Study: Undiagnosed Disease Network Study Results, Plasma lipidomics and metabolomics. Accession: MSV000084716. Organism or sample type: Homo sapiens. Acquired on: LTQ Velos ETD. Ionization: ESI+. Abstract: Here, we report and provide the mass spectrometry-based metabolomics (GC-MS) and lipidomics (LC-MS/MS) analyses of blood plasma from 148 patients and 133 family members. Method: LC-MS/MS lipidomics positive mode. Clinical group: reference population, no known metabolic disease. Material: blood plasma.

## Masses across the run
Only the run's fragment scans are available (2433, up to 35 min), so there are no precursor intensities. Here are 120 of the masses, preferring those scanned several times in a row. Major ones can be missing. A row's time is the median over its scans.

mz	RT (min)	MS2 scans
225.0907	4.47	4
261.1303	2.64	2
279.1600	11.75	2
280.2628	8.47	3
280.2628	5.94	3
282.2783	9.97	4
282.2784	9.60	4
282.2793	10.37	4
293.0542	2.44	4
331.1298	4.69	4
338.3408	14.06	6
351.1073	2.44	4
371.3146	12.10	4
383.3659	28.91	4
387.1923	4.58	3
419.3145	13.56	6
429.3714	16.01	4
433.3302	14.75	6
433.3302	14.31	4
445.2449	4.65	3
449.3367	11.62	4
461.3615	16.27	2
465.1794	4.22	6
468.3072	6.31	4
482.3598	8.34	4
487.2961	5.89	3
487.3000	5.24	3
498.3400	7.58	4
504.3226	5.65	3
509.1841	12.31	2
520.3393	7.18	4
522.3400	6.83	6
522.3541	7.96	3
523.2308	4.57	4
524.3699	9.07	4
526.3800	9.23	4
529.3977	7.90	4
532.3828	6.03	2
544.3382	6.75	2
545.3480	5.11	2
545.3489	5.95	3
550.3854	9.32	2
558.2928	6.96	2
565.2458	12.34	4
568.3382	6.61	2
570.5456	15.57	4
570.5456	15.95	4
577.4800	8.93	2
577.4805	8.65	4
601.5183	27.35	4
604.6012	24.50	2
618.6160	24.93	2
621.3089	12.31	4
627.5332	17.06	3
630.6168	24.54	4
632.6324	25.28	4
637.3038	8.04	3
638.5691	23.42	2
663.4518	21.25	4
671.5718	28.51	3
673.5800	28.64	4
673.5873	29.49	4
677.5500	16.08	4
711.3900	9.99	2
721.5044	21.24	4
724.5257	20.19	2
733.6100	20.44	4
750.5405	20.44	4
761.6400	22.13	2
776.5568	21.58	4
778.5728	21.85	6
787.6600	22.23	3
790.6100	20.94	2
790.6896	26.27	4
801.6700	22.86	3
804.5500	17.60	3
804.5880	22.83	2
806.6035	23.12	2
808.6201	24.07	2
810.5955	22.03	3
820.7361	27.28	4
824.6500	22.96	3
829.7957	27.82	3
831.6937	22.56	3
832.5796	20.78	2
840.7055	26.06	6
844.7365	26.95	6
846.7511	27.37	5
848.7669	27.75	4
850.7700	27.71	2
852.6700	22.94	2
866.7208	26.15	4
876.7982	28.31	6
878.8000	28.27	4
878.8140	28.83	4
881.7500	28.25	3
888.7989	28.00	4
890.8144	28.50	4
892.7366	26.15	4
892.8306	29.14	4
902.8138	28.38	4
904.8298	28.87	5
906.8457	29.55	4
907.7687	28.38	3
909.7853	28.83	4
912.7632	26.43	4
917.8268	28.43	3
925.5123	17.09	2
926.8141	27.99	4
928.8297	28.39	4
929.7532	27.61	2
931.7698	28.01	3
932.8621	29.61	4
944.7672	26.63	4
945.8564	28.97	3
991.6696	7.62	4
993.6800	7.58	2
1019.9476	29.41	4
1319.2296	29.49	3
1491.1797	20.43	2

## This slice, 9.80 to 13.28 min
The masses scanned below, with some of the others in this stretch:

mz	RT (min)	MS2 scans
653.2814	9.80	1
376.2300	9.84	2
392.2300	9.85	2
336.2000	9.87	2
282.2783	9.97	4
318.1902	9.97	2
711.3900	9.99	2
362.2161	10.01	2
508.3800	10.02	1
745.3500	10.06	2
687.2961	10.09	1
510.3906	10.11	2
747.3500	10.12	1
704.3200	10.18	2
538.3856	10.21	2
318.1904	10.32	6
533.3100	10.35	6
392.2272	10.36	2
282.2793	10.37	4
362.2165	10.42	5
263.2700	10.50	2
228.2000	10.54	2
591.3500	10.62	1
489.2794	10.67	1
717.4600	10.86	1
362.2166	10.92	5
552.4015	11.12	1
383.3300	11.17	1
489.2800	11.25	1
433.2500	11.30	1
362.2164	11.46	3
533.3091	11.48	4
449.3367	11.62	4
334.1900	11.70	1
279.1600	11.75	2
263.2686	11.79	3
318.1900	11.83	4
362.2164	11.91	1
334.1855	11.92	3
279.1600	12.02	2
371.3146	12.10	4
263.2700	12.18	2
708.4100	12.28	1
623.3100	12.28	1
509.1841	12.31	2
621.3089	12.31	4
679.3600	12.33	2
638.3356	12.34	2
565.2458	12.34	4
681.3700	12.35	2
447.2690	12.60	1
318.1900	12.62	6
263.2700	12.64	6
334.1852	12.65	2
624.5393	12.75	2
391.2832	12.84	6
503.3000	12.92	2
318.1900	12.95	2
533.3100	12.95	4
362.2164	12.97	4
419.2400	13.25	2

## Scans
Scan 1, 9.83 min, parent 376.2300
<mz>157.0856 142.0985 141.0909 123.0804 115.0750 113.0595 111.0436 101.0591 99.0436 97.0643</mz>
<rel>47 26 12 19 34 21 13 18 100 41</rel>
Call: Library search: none. Tentative formulas, best first: C16H35NNaO7+ 0.82. If right, neutral C16H35NO7, [M+Na]+. Assuming C16H35NNaO7+: fragments: 157.0856 C8H13O3+, 141.0909 C8H13O2+, 123.0804 C8H11O+, 115.0750 C6H11O2+, 113.0595 C6H9O2+, 111.0436 C6H7O2+, 101.0591 C5H9O2+, 99.0436 C5H7O2+, 97.0643 C6H9O+.

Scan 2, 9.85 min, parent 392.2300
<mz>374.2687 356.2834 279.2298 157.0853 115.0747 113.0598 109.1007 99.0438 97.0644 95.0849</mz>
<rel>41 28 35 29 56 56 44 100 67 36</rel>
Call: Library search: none. No formula scored well. Small ions: 157.0853 C8H13O3+, 115.0747 C6H11O2+, 113.0598 C6H9O2+, 109.1007 C8H13+, 99.0438 C5H7O2+, 97.0644 C6H9O+, 95.0849 C7H11+.

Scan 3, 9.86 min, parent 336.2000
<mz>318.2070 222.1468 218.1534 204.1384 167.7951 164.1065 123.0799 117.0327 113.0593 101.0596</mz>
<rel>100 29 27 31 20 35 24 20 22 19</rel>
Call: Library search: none. No formula scored well. Small ions: 164.1065 C10H14NO+, 123.0799 C8H11O+, 113.0593 C6H9O2+, 101.0596 C5H9O2+.

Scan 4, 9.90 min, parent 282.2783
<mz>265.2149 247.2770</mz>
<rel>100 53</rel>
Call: Tentative composition C18H36NO+. Some main peaks are unassigned, so the spectrum may be mixed.

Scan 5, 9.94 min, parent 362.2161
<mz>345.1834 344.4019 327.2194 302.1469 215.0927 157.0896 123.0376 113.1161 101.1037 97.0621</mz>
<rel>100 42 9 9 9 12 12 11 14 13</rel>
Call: The ion is C17H32NO7+. A better scan would help confirm this.

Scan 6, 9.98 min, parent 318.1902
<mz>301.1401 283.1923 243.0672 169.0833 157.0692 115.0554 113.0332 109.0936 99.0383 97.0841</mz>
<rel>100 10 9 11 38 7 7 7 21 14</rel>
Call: The ion is C15H28NO6+. A better scan would help confirm this. Some main peaks are unassigned, so the spectrum may be mixed.

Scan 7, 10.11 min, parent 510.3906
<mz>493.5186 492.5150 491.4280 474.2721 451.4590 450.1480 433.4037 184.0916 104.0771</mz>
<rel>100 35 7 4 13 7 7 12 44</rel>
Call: Tentative composition C26H57NO6P+.

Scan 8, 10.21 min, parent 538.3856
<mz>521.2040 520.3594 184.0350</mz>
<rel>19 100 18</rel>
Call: Tentative composition C27H57NO7P+. Some main peaks are unassigned, so the spectrum may be mixed.

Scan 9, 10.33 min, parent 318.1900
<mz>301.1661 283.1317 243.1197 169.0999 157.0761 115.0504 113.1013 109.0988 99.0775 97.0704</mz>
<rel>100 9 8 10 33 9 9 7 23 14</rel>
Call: The ion is C15H28NO6+. A better scan would help confirm this.

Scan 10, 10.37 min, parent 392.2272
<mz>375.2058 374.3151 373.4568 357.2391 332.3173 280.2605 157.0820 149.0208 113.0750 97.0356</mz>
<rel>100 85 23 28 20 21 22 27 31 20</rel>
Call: Tentative composition C18H34NO8+. A better scan would help confirm this.

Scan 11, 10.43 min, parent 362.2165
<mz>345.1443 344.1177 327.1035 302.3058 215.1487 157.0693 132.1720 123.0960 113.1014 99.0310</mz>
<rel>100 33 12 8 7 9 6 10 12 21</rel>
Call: The ion is C17H32NO7+. A better scan would help confirm this.

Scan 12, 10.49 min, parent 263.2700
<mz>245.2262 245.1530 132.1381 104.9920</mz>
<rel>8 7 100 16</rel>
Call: Tentative composition C14H35N2O2+.
Fragment ions: 132.1381 C7H18NO+

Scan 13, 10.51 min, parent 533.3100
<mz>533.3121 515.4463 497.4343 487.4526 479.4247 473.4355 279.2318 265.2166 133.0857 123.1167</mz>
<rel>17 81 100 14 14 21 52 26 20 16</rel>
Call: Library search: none. No formula scored well. Small ions: 133.0857 C6H13O3+, 123.1167 C9H15+. Commonly read as 133.0857 (polyethylene glycol unit), though other structures fit.

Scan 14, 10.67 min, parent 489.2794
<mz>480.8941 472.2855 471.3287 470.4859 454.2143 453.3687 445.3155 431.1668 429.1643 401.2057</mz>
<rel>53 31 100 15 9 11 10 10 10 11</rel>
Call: Tentative composition C26H42NaO7+. A better scan would help confirm this.

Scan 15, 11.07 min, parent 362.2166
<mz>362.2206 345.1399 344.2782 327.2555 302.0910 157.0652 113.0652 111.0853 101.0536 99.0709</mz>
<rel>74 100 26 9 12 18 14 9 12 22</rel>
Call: The ion is C17H32NO7+. A better scan would help confirm this.

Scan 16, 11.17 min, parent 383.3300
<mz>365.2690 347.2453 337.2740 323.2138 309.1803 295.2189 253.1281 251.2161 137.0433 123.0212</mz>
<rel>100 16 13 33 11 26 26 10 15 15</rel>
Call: Tentative composition C27H43O+. A better scan would help confirm this.

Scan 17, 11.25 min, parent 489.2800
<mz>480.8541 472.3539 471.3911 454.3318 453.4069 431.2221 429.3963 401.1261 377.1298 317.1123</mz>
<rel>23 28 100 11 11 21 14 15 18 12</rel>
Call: Tentative composition C26H42NaO7+. A better scan would help confirm this.

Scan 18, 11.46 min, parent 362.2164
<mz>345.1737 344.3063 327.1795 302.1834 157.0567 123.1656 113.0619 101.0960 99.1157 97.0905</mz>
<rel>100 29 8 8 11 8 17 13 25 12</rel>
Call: The ion is C17H32NO7+. A better scan would help confirm this.

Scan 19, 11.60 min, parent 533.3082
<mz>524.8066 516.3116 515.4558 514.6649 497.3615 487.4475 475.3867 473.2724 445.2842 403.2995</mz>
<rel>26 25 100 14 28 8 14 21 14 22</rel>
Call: Tentative composition C28H46NaO8+. A better scan would help confirm this.

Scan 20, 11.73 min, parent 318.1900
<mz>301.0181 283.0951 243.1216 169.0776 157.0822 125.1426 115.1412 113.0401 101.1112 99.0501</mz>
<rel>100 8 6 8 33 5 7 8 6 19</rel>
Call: The ion is C15H28NO6+. A better scan would help confirm this. Some main peaks are unassigned, so the spectrum may be mixed.

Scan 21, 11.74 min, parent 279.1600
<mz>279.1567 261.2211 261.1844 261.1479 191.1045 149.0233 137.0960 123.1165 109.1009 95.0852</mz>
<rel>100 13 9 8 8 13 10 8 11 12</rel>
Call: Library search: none. No formula scored well. Small ions: 137.0960 C9H13O+, 123.1165 C9H15+, 109.1009 C8H13+, 95.0852 C7H11+.

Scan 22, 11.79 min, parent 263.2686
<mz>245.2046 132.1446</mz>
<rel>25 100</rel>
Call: Tentative composition C14H35N2O2+. A better scan would help confirm this. Some main peaks are unassigned, so the spectrum may be mixed.

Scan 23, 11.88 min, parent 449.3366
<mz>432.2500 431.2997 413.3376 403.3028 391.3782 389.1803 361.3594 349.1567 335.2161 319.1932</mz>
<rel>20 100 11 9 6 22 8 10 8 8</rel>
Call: Tentative composition C26H45N2O4+. A better scan would help confirm this.

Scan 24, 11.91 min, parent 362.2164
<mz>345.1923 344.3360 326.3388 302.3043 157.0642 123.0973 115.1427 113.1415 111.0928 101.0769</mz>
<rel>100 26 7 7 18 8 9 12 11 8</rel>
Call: The ion is C17H32NO7+. A better scan would help confirm this.

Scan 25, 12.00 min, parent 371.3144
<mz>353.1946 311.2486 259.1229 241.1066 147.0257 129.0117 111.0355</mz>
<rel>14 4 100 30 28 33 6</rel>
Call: The ion is C22H43O4+. A better scan would help confirm this. Some main peaks are unassigned, so the spectrum may be mixed.

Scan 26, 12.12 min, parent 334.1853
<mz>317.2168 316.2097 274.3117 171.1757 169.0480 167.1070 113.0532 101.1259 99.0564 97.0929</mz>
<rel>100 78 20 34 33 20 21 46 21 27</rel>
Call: The ion is C15H28NO7+. A better scan would help confirm this.

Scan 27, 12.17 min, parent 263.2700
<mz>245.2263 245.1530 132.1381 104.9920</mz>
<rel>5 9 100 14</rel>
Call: Tentative composition C14H35N2O2+.
Fragment ions: 132.1381 C7H18NO+

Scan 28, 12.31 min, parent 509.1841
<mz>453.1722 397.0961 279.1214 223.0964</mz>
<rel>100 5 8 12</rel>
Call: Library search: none. Tentative formulas, best first: C26H29N4O5S+ 0.10.

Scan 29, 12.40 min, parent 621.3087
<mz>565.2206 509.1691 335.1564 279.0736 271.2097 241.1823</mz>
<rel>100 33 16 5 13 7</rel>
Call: The ion is C33H51O7P2+. A better scan would help confirm this. Some main peaks are unassigned, so the spectrum may be mixed.

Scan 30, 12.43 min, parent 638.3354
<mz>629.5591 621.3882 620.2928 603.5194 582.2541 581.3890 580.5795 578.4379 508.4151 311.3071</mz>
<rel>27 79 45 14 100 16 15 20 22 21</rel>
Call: Tentative composition C33H54NO7P2+. Another ion of the same compound would help confirm this. Some main peaks are unassigned, so the spectrum may be mixed.

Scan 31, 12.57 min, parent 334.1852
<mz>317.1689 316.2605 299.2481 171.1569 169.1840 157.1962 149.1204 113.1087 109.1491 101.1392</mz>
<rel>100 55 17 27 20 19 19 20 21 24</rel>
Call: The ion is C15H28NO7+. A better scan would help confirm this.

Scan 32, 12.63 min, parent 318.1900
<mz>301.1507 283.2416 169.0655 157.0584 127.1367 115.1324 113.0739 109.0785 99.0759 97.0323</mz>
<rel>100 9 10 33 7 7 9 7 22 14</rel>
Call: The ion is C15H28NO6+. A better scan would help confirm this.

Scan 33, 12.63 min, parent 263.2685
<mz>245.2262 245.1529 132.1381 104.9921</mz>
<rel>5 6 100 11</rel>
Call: Tentative composition C14H35N2O2+.
Fragment ions: 132.1381 C7H18NO+

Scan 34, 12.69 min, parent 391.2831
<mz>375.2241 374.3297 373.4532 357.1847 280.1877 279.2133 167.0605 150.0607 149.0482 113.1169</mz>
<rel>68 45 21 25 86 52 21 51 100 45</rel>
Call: Tentative composition C24H39O4+. Some main peaks are unassigned, so the spectrum may be mixed.

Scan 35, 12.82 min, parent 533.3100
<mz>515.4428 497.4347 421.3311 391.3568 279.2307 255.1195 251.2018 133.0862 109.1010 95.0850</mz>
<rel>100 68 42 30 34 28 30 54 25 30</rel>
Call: Tentative composition C30H45O8+.

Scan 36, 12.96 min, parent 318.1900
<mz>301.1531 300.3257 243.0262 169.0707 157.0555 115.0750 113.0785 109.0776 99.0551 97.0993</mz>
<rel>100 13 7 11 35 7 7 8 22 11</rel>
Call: The ion is C15H28NO6+. A better scan would help confirm this.

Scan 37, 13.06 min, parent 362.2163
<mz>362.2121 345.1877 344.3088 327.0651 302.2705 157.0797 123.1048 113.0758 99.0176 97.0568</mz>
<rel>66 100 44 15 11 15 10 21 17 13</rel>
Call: The ion is C17H32NO7+. A better scan would help confirm this.

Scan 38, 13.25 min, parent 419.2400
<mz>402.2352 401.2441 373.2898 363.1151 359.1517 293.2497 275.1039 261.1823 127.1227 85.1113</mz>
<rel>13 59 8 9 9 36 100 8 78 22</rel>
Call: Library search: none. No formula scored well. Small ions: 127.1227 C7H15N2+.

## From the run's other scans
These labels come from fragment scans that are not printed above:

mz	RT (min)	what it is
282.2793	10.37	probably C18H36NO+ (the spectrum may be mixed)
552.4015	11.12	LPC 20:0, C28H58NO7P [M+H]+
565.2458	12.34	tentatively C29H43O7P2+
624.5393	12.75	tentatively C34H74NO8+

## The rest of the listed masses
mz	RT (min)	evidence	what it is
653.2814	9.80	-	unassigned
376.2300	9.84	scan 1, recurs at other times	unassigned (perhaps background, or a peak's tail)
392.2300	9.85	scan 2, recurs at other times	unassigned (perhaps background, or a peak's tail)
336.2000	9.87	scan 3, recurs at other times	unassigned (perhaps background, or a peak's tail)
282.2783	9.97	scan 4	tentatively C18H36NO+ (the spectrum may be mixed)
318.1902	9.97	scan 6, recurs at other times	probably C15H28NO6+ (the spectrum may be mixed) (perhaps background, or a peak's tail)
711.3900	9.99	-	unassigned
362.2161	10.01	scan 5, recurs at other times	probably C17H32NO7+ (perhaps background, or a peak's tail)
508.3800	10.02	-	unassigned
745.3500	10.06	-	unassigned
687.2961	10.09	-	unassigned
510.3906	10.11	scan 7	tentatively C26H57NO6P+
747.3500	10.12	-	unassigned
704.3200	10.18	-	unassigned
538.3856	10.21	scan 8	tentatively C27H57NO7P+ (the spectrum may be mixed)
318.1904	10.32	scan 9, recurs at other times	probably C15H28NO6+ (perhaps background, or a peak's tail)
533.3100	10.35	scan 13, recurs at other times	unassigned (perhaps background, or a peak's tail)
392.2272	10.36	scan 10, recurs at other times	tentatively C18H34NO8+ (perhaps background, or a peak's tail)
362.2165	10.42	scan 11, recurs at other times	probably C17H32NO7+ (perhaps background, or a peak's tail)
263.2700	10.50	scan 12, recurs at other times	tentatively C14H35N2O2+ (perhaps background, or a peak's tail)
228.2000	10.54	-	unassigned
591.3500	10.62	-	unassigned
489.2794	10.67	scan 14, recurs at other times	tentatively C26H42NaO7+ (perhaps background, or a peak's tail)
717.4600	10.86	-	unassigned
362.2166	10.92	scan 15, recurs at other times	probably C17H32NO7+ (perhaps background, or a peak's tail)
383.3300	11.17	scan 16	tentatively C27H43O+
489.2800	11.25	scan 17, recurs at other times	tentatively C26H42NaO7+ (perhaps background, or a peak's tail)
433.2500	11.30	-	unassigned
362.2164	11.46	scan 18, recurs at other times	probably C17H32NO7+ (perhaps background, or a peak's tail)
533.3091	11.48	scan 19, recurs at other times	tentatively C28H46NaO8+ (perhaps background, or a peak's tail)
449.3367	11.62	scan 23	tentatively C26H45N2O4+
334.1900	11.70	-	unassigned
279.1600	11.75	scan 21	unassigned
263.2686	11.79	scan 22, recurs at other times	tentatively C14H35N2O2+ (the spectrum may be mixed) (perhaps background, or a peak's tail)
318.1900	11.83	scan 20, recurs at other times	probably C15H28NO6+ (the spectrum may be mixed) (perhaps background, or a peak's tail)
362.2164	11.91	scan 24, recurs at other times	probably C17H32NO7+ (perhaps background, or a peak's tail)
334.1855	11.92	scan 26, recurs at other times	probably C15H28NO7+ (perhaps background, or a peak's tail)
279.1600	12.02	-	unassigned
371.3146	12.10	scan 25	probably C22H43O4+ (the spectrum may be mixed)
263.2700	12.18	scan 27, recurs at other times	tentatively C14H35N2O2+ (perhaps background, or a peak's tail)
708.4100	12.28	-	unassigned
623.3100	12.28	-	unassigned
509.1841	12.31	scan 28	unassigned
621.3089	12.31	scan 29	probably C33H51O7P2+ (the spectrum may be mixed)
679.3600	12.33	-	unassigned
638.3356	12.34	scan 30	tentatively C33H54NO7P2+ (the spectrum may be mixed)
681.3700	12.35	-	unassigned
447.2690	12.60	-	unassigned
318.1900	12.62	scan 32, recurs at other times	probably C15H28NO6+ (perhaps background, or a peak's tail)
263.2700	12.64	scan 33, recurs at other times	tentatively C14H35N2O2+ (perhaps background, or a peak's tail)
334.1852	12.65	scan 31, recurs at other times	probably C15H28NO7+ (perhaps background, or a peak's tail)
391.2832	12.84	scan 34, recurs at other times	tentatively C24H39O4+ (the spectrum may be mixed) (perhaps background, or a peak's tail)
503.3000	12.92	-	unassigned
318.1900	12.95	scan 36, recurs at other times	probably C15H28NO6+ (perhaps background, or a peak's tail)
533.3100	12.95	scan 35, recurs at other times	tentatively C30H45O8+ (perhaps background, or a peak's tail)
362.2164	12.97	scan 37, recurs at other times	probably C17H32NO7+ (perhaps background, or a peak's tail)
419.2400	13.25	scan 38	unassigned